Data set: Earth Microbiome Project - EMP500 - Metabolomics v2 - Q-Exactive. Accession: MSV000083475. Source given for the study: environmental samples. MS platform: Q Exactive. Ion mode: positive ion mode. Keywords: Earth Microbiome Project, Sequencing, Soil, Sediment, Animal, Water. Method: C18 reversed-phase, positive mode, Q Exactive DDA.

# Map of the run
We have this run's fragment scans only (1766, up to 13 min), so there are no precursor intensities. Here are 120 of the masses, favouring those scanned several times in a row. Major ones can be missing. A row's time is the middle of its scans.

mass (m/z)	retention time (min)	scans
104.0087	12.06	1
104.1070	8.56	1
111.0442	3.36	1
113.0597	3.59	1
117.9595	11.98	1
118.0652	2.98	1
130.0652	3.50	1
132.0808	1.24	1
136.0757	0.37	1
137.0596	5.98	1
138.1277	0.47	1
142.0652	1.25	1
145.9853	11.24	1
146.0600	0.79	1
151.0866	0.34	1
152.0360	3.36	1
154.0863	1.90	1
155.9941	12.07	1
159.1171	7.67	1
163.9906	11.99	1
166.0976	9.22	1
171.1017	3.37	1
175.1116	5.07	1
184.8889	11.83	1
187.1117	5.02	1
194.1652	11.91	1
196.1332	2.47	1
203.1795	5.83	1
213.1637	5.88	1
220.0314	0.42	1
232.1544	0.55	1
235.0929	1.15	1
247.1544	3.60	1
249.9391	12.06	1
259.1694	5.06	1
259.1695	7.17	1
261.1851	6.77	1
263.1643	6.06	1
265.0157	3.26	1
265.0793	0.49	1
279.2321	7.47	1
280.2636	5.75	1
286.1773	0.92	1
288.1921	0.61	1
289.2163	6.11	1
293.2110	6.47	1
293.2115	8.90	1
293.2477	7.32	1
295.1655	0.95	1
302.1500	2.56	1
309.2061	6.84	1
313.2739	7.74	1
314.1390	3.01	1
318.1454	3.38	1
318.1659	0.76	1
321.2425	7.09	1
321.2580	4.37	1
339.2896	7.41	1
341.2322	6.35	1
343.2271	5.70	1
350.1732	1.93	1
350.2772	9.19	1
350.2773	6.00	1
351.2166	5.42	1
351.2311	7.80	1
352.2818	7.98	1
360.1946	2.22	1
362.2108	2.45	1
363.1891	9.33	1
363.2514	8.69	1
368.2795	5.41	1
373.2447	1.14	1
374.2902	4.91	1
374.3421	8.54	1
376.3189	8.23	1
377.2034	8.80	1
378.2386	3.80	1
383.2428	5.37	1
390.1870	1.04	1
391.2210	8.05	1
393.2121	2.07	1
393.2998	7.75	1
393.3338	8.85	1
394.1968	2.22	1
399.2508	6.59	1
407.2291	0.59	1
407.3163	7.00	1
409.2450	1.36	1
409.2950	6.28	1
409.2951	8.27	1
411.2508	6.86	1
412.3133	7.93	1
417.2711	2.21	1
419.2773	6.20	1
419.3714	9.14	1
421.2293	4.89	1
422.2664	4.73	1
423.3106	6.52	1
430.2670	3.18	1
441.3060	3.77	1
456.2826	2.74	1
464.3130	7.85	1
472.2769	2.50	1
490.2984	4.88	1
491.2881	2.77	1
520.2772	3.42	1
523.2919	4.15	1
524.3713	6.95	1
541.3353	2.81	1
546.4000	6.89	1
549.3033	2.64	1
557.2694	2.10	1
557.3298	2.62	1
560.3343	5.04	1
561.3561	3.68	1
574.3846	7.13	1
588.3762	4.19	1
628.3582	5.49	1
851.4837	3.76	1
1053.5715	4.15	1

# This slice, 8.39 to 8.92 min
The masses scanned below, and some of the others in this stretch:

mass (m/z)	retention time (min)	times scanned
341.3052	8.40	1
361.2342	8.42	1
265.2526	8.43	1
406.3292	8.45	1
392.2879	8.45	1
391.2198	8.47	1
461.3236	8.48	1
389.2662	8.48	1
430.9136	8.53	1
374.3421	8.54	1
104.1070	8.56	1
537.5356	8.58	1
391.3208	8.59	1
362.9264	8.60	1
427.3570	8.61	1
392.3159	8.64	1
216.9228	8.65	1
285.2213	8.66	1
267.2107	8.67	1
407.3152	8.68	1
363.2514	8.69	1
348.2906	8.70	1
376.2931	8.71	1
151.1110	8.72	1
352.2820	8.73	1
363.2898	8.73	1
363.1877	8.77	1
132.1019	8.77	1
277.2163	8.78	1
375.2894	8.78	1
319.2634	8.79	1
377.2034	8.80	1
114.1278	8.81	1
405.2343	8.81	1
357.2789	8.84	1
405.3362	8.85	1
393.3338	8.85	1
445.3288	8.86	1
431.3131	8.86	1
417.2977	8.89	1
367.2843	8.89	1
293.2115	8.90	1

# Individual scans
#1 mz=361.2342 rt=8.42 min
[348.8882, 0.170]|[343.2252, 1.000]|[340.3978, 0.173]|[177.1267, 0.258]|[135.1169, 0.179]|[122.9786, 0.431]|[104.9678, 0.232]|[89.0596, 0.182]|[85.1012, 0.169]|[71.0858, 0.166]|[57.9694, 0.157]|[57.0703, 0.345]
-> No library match. No confident formula. By mass alone: 135.1169 C10H15+, 89.0596 C4H9O2+, 85.1012 C6H13+, 71.0858 C5H11+, 57.0703 C4H9+. Commonly read as 89.0596 (polyethylene glycol unit), though other structures fit.

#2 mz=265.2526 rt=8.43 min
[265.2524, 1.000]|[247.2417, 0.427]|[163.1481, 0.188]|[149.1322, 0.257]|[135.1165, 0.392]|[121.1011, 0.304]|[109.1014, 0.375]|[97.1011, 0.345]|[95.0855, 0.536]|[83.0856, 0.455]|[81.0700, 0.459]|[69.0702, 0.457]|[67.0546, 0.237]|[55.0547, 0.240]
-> [M+H-H2O]+ of FA 18:1, C18H34O2; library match, given at the level the spectrum supports.
Peak formulas, by exact mass:
55.0547 C4H7+
67.0546 C5H7+ (C13H26O lost)
69.0702 C5H9+ (C13H24O lost)
81.0700 C6H9+ (C12H24O lost)
83.0856 C6H11+ (C12H22O lost)
95.0855 C7H11+ (C11H22O lost)
97.1011 C7H13+ (C11H20O lost)
109.1014 C8H13+ (C10H20O lost)
121.1011 C9H13+ (C9H20O lost)
135.1165 C10H15+ (C8H18O lost)
149.1322 C11H17+ (C7H16O lost)
163.1481 C12H19+ (C6H14O lost)
247.2417 C18H31+ (H2O lost)
265.2524 precursor

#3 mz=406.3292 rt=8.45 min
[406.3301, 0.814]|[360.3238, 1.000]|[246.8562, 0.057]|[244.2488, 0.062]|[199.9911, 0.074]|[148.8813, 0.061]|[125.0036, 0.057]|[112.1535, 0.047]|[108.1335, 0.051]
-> Likely formula C23H45NO3 ([M+Na]+, ion C23H45NNaO3+). Estimated probability 0.70.
Peak formulas, by exact mass:
360.3238 C22H43NNaO+ (CH2O2 lost)
406.3301 precursor
Chance of each structure for C23H45NO3 [M+Na]+:
Serinolamide A, CCCCCCCCCCCCCC=CCCC(=O)N(C)C(CO)COC: 0.18
11-(dodecanoylamino)undecanoic acid, CCCCCCCCCCCC(=O)NCCCCCCCCCCC(=O)O: 0.03
other: 0.79

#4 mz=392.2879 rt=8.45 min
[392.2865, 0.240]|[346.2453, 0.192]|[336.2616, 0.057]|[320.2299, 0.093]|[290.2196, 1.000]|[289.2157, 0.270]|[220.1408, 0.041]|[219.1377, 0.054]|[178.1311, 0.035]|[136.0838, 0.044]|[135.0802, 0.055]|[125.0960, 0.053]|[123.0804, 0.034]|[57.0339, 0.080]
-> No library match. No confident formula. Neutral losses: C2H6O to 346.2453. By mass alone: 135.0802 C9H11O+, 125.0960 C8H13O+, 57.0339 C3H5O+.

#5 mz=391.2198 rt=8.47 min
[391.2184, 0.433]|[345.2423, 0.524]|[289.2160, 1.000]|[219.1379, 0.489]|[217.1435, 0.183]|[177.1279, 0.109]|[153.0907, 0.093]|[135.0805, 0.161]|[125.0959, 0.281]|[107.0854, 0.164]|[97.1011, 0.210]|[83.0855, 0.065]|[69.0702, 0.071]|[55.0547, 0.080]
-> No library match. No confident formula. By mass alone: 135.0805 C9H11O+, 125.0959 C8H13O+, 107.0854 C8H11+, 97.1011 C7H13+, 83.0855 C6H11+, 69.0702 C5H9+, 55.0547 C4H7+.

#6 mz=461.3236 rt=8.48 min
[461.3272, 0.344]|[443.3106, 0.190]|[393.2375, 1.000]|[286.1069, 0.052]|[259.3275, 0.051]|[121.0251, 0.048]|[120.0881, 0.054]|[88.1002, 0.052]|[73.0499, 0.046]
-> Best ion formula, uncertain: C26H46NaO5+. A better scan would help confirm this. Much of the strong signal is not assigned to this ion.

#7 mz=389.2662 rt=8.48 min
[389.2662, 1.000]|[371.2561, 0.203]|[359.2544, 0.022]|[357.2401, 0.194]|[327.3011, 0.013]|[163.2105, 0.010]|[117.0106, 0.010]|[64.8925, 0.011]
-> Best ion formula, uncertain: C22H38NaO4+. Estimated probability 0.77.
Peak formulas, by exact mass:
357.2401 C21H34NaO3+ (CH4O lost)
359.2544 C21H36NaO3+ (CH2O lost)
371.2561 C22H36NaO3+ (H2O lost)
389.2662 precursor

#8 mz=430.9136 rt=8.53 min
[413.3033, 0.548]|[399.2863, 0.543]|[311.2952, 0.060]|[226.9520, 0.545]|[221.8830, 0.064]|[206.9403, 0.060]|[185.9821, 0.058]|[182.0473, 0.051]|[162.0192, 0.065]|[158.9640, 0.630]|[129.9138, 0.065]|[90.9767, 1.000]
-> Reads as salt cluster ion. Estimated probability 0.84.

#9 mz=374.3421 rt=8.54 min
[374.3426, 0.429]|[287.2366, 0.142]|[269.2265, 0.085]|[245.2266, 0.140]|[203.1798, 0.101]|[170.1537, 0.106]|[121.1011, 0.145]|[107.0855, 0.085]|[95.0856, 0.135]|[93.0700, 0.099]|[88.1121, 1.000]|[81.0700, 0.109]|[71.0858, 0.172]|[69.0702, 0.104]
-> [M+H]+ of C25H43NO; a weak lead is N-butylhenicosa-5,8,11,14-tetraenamide, CCCCCCC=CCC=CCC=CCC=CCCCC(=O)NCCCC or something close to it. Estimated probability 0.51.
Peak formulas, by exact mass:
69.0702 C5H9+
71.0858 C5H11+
81.0700 C6H9+
88.1121 C5H14N+
93.0700 C7H9+
95.0856 C7H11+
107.0855 C8H11+
121.1011 C9H13+
170.1537 C10H20NO+
203.1798 C15H23+ (C10H21NO lost)
245.2266 C18H29+ (C7H15NO lost)
287.2366 C20H31O+ (C5H13N lost)
374.3426 precursor

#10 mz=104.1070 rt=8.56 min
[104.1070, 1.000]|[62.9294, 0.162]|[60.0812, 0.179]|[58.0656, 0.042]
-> Tentatively Choline, C[N+](C)(C)CCO (C5H14NO, [M]+). Estimated probability 0.62.
Peak formulas, by exact mass:
58.0656 C3H8N+ (C2H6O lost)
60.0812 C3H10N+ (C2H4O lost)
104.1070 precursor
Chance of each structure for C5H14NO [M]+:
Choline, C[N+](C)(C)CCO: 0.62
other: 0.38

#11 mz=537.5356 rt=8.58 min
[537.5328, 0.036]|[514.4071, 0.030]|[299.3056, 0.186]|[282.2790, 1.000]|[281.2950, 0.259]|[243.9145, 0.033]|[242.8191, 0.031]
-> Likely N-[2-(hexadecanoylamino)ethyl]hexadecanamide, CCCCCCCCCCCCCCCC(=O)NCCNC(=O)CCCCCCCCCCCCCCC or a close isomer (C34H68N2O2, [M+H]+). Estimated probability 0.72.
Peak formulas, by exact mass:
281.2950 C18H37N2+
282.2790 C18H36NO+
299.3056 C18H39N2O+
537.5328 precursor

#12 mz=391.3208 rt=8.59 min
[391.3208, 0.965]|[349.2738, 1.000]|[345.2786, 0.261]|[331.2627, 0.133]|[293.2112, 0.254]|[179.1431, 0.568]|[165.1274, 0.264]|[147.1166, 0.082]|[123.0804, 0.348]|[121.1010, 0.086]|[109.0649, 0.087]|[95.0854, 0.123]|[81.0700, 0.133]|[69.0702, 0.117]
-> Best ion formula, uncertain: C25H43O3+. Estimated probability 0.70.
Peak formulas, by exact mass:
69.0702 C5H9+
81.0700 C6H9+
95.0854 C7H11+
109.0649 C7H9O+
121.1010 C9H13+
123.0804 C8H11O+
147.1166 C11H15+
165.1274 C11H17O+
179.1431 C12H19O+
293.2112 C18H29O3+ (C7H14 lost)
331.2627 C22H35O2+ (C3H8O lost)
345.2786 C23H37O2+ (C2H6O lost)
349.2738 C22H37O3+ (C3H6 lost)
391.3208 precursor

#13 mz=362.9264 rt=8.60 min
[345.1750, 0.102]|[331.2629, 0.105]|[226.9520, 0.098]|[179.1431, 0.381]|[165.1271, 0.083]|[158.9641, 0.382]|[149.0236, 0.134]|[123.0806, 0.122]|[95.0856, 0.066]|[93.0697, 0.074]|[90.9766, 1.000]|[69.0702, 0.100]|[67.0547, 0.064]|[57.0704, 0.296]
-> Reads as salt cluster ion. Estimated probability 0.80.

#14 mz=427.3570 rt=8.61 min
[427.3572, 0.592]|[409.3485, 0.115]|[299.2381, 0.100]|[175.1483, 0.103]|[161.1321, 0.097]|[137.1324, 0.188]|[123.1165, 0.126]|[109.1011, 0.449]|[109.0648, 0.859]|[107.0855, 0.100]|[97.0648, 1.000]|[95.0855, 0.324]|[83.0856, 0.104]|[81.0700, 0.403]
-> Likely formula C29H46O2 ([M+H]+, ion C29H47O2+). Estimated probability 0.98. Likely class: Steroids and steroid derivatives.
Peak formulas, by exact mass:
81.0700 C6H9+
83.0856 C6H11+
95.0855 C7H11+
97.0648 C6H9O+
107.0855 C8H11+
109.0648 C7H9O+
109.1011 C8H13+
123.1165 C9H15+
137.1324 C10H17+
161.1321 C12H17+
175.1483 C13H19+
427.3572 precursor
Chance of each structure for C29H46O2 [M+H]+:
CCC(C=CC(C)C1CCC2C3CCC4=CC(=O)CCC4(C)C3CCC12C)C(C)CO: 0.07
C=CC(O)(CCC(C)C1CCC2C3CCC4=CC(=O)CCC4(C)C3CCC12C)C(C)C: 0.04
other: 0.89

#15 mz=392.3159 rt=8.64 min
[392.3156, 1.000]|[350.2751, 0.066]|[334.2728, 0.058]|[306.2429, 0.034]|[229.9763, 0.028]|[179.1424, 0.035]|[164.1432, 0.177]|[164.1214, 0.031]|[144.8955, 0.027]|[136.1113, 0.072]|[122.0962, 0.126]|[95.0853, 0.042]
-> Ion formula C24H42NO3+; adduct and structure open. Estimated probability 0.96.
Peak formulas, by exact mass:
95.0853 C7H11+
122.0962 C8H12N+
136.1113 C9H14N+
164.1432 C11H18N+
179.1424 C12H19O+
306.2429 C19H32NO2+ (C5H10O lost)
392.3156 precursor

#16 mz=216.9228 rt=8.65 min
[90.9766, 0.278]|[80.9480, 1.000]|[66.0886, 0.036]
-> Likely salt cluster ion: C2H2O4ClNa4+. A better scan would help confirm this. Estimated probability 0.95.

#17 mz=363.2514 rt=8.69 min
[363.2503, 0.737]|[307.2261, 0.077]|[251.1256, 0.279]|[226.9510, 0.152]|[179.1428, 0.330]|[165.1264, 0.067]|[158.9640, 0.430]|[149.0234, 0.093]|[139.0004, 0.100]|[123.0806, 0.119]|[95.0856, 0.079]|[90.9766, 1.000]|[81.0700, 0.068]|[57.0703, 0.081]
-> Ion formula C20H36NaO4+; adduct and structure open.

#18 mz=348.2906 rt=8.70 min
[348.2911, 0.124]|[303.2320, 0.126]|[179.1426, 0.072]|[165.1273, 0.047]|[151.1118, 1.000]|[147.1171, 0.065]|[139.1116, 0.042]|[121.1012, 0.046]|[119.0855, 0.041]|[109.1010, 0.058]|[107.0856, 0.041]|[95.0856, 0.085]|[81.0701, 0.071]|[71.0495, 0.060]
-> Ion formula C22H38NO2+; adduct and structure open. Estimated probability 0.99.
Peak formulas, by exact mass:
71.0495 C4H7O+
81.0701 C6H9+
95.0856 C7H11+
107.0856 C8H11+
109.1010 C8H13+
119.0855 C9H11+
121.1012 C9H13+
139.1116 C9H15O+
147.1171 C11H15+
151.1118 C10H15O+ (C12H23NO lost)
165.1273 C11H17O+ (C11H21NO lost)
179.1426 C12H19O+ (C10H19NO lost)
303.2320 C20H31O2+ (C2H7N lost)
348.2911 precursor

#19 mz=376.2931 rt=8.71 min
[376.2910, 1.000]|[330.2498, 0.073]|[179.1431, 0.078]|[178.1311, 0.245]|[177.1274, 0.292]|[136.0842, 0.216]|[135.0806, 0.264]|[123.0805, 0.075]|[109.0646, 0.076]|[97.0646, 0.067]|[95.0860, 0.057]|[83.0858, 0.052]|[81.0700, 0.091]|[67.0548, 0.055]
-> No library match. No confident formula. By mass alone: 135.0806 C9H11O+, 123.0805 C8H11O+, 109.0646 C7H9O+, 97.0646 C6H9O+, 95.0860 C7H11+, 83.0858 C6H11+, 81.0700 C6H9+, 67.0548 C5H7+.

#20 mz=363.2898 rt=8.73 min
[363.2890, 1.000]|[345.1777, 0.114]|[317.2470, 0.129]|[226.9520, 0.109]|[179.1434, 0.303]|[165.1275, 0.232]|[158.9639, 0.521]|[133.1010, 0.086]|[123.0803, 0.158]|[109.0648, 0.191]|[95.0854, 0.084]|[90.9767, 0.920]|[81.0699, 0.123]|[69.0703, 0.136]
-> Ion formula C23H39O3+; adduct and structure open. A better scan would help confirm this.

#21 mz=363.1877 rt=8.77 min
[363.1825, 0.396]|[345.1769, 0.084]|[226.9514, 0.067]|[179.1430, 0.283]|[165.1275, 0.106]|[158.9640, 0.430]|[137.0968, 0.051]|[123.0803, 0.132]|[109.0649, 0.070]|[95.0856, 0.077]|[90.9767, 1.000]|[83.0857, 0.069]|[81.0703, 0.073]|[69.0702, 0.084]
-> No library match. No confident formula. By mass alone: 165.1275 C11H17O+, 123.0803 C8H11O+, 109.0649 C7H9O+, 95.0856 C7H11+, 83.0857 C6H11+, 81.0703 C6H9+, 69.0702 C5H9+.

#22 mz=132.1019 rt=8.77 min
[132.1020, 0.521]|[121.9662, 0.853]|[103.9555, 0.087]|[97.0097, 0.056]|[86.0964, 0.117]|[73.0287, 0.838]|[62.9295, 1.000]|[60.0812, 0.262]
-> Likely formula C6H14NO2 ([M]+, ion C6H14NO2+). Much of the strong signal is not assigned to this ion.

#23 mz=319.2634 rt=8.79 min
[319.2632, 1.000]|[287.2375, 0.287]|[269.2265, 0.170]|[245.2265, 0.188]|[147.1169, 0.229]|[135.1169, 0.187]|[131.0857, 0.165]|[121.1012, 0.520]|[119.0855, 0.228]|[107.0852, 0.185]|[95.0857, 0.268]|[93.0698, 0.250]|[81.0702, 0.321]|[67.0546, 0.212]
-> Ion formula C21H35O2+; adduct and structure open. Estimated probability 1.00.
Peak formulas, by exact mass:
67.0546 C5H7+
81.0702 C6H9+
93.0698 C7H9+
95.0857 C7H11+
107.0852 C8H11+
119.0855 C9H11+
121.1012 C9H13+ (C12H22O2 lost)
131.0857 C10H11+ (C11H24O2 lost)
135.1169 C10H15+ (C11H20O2 lost)
147.1169 C11H15+ (C10H20O2 lost)
245.2265 C18H29+ (C3H6O2 lost)
269.2265 C20H29+
287.2375 C20H31O+ (CH4O lost)
319.2632 precursor

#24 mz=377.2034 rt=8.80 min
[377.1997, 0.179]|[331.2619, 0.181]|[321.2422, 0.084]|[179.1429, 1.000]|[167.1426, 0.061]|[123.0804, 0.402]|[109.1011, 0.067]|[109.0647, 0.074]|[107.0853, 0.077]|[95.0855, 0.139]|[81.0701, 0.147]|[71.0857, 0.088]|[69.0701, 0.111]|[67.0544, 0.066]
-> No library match. No confident formula. By mass alone: 123.0804 C8H11O+, 109.1011 C8H13+, 109.0647 C7H9O+, 107.0853 C8H11+, 95.0855 C7H11+, 81.0701 C6H9+, 71.0857 C5H11+, 69.0701 C5H9+, 67.0544 C5H7+.

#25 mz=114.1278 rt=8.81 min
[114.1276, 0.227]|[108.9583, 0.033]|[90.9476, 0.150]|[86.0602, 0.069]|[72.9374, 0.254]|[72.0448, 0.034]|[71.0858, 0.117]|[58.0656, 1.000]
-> Best ion formula, uncertain: C7H16N+. Possibly formed in the source. Estimated probability 0.73.
Peak formulas, by exact mass:
58.0656 C3H8N+ (C4H8 lost)
71.0858 C5H11+ (C2H5N lost)
114.1276 precursor

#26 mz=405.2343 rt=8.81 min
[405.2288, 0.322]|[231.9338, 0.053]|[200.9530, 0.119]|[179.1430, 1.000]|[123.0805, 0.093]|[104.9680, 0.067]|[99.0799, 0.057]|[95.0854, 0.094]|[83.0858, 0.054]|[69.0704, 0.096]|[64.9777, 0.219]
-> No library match. Tentative formulas, best first: C17H33N4O7+, score 0.18. By mass alone: 123.0805 C8H11O+, 95.0854 C7H11+, 83.0858 C6H11+, 69.0704 C5H9+.

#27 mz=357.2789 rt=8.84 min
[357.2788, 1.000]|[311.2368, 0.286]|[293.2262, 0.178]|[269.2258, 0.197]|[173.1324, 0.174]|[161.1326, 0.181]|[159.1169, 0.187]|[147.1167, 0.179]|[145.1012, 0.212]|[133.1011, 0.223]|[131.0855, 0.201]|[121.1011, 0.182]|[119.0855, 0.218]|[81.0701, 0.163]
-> Ion formula C24H37O2+; adduct and structure open. Estimated probability 1.00.
Peak formulas, by exact mass:
81.0701 C6H9+
119.0855 C9H11+
121.1011 C9H13+
131.0855 C10H11+
133.1011 C10H13+
145.1012 C11H13+
147.1167 C11H15+
159.1169 C12H15+ (C12H22O2 lost)
161.1326 C12H17+ (C12H20O2 lost)
173.1324 C13H17+ (C11H20O2 lost)
269.2258 C20H29+ (C4H8O2 lost)
293.2262 C22H29+
311.2368 C22H31O+ (C2H6O lost)
357.2788 precursor

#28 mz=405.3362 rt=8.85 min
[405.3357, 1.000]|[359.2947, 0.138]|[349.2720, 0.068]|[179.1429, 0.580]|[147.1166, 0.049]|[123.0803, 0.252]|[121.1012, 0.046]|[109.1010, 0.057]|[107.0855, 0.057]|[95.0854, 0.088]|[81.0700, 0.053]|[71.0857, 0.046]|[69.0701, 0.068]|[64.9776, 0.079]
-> Likely formula C26H44O3 ([M+H]+, ion C26H45O3+). Estimated probability 0.74.
Peak formulas, by exact mass:
69.0701 C5H9+
71.0857 C5H11+
81.0700 C6H9+
95.0854 C7H11+
107.0855 C8H11+
109.1010 C8H13+
121.1012 C9H13+
123.0803 C8H11O+
147.1166 C11H15+
179.1429 C12H19O+
359.2947 C24H39O2+ (C2H6O lost)
405.3357 precursor
Chance of each structure for C26H44O3 [M+H]+:
CCCCCc1oc(C=CCCCCCCCCCCCCC(=O)O)c(C)c1C (in silico): 0.20
other: 0.80

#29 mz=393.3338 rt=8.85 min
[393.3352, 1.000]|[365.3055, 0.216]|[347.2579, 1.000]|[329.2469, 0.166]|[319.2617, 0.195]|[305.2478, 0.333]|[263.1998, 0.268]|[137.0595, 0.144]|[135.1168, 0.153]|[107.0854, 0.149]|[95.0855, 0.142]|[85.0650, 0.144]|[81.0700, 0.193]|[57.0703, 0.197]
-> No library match. No confident formula. By mass alone: 135.1168 C10H15+, 107.0854 C8H11+, 95.0855 C7H11+, 85.0650 C5H9O+, 81.0700 C6H9+, 57.0703 C4H9+.

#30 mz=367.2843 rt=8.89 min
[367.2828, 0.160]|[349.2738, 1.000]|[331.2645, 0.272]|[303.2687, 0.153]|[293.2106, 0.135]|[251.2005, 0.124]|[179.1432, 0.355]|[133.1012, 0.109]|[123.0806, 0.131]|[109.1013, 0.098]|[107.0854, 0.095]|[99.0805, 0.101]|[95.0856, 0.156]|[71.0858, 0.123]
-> Ion formula C22H39O4+; adduct and structure open. Estimated probability 0.99.
Peak formulas, by exact mass:
71.0858 C5H11+
95.0856 C7H11+
99.0805 C6H11O+
107.0854 C8H11+
109.1013 C8H13+
123.0806 C8H11O+
133.1012 C10H13+
179.1432 C12H19O+ (C10H20O3 lost)
251.2005 C16H27O2+ (C6H12O2 lost)
293.2106 C18H29O3+ (C4H10O lost)
303.2687 C21H35O+ (CH2O2 + H2O lost)
349.2738 C22H37O3+ (H2O lost)
367.2828 precursor

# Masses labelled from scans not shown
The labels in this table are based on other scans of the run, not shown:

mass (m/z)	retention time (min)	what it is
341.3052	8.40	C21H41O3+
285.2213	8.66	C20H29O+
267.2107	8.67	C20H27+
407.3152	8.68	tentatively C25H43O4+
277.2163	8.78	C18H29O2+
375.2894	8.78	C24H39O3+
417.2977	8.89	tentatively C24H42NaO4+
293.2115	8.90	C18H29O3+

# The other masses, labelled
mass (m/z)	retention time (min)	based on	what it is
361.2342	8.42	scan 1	unassigned
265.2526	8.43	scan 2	putatively FA 18:1, C18H34O2 [M+H-H2O]+
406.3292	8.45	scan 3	probably C23H45NO3 [M+Na]+
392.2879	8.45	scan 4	unassigned
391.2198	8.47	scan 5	unassigned
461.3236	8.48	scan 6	tentatively C26H46NaO5+ (the spectrum may be mixed)
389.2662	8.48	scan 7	tentatively C22H38NaO4+
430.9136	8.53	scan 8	probably a salt cluster ion
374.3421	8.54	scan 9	tentatively N-butylhenicosa-5,8,11,14-tetraenamide or an isomer, C25H43NO [M+H]+
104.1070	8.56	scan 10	tentatively Choline, C5H14NO [M]+
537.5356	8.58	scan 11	likely N-[2-(hexadecanoylamino)ethyl]hexadecanamide or an isomer, C34H68N2O2 [M+H]+, usually a lab contaminant
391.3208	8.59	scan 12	tentatively C25H43O3+
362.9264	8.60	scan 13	probably a salt cluster ion
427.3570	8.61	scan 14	probably C29H46O2 [M+H]+
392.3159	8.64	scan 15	C24H42NO3+
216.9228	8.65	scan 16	probably a salt cluster ion
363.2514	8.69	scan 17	probably C20H36NaO4+
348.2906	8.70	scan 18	C22H38NO2+
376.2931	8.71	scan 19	unassigned
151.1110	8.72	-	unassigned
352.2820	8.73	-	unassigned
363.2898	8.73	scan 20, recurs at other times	probably C23H39O3+ (perhaps background, or a peak's tail)
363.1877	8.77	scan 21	unassigned
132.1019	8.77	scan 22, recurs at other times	probably C6H14NO2 [M]+ (the spectrum may be mixed) (perhaps background, or a peak's tail)
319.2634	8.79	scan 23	C21H35O2+
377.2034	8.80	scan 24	unassigned
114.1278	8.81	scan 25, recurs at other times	tentatively C7H16N+ (perhaps background, or a peak's tail)
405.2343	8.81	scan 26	unassigned
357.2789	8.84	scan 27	C24H37O2+
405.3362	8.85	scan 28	probably C26H44O3 [M+H]+
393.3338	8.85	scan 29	unassigned
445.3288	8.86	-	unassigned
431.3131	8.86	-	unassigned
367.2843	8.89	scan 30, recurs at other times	C22H39O4+ (perhaps background, or a peak's tail)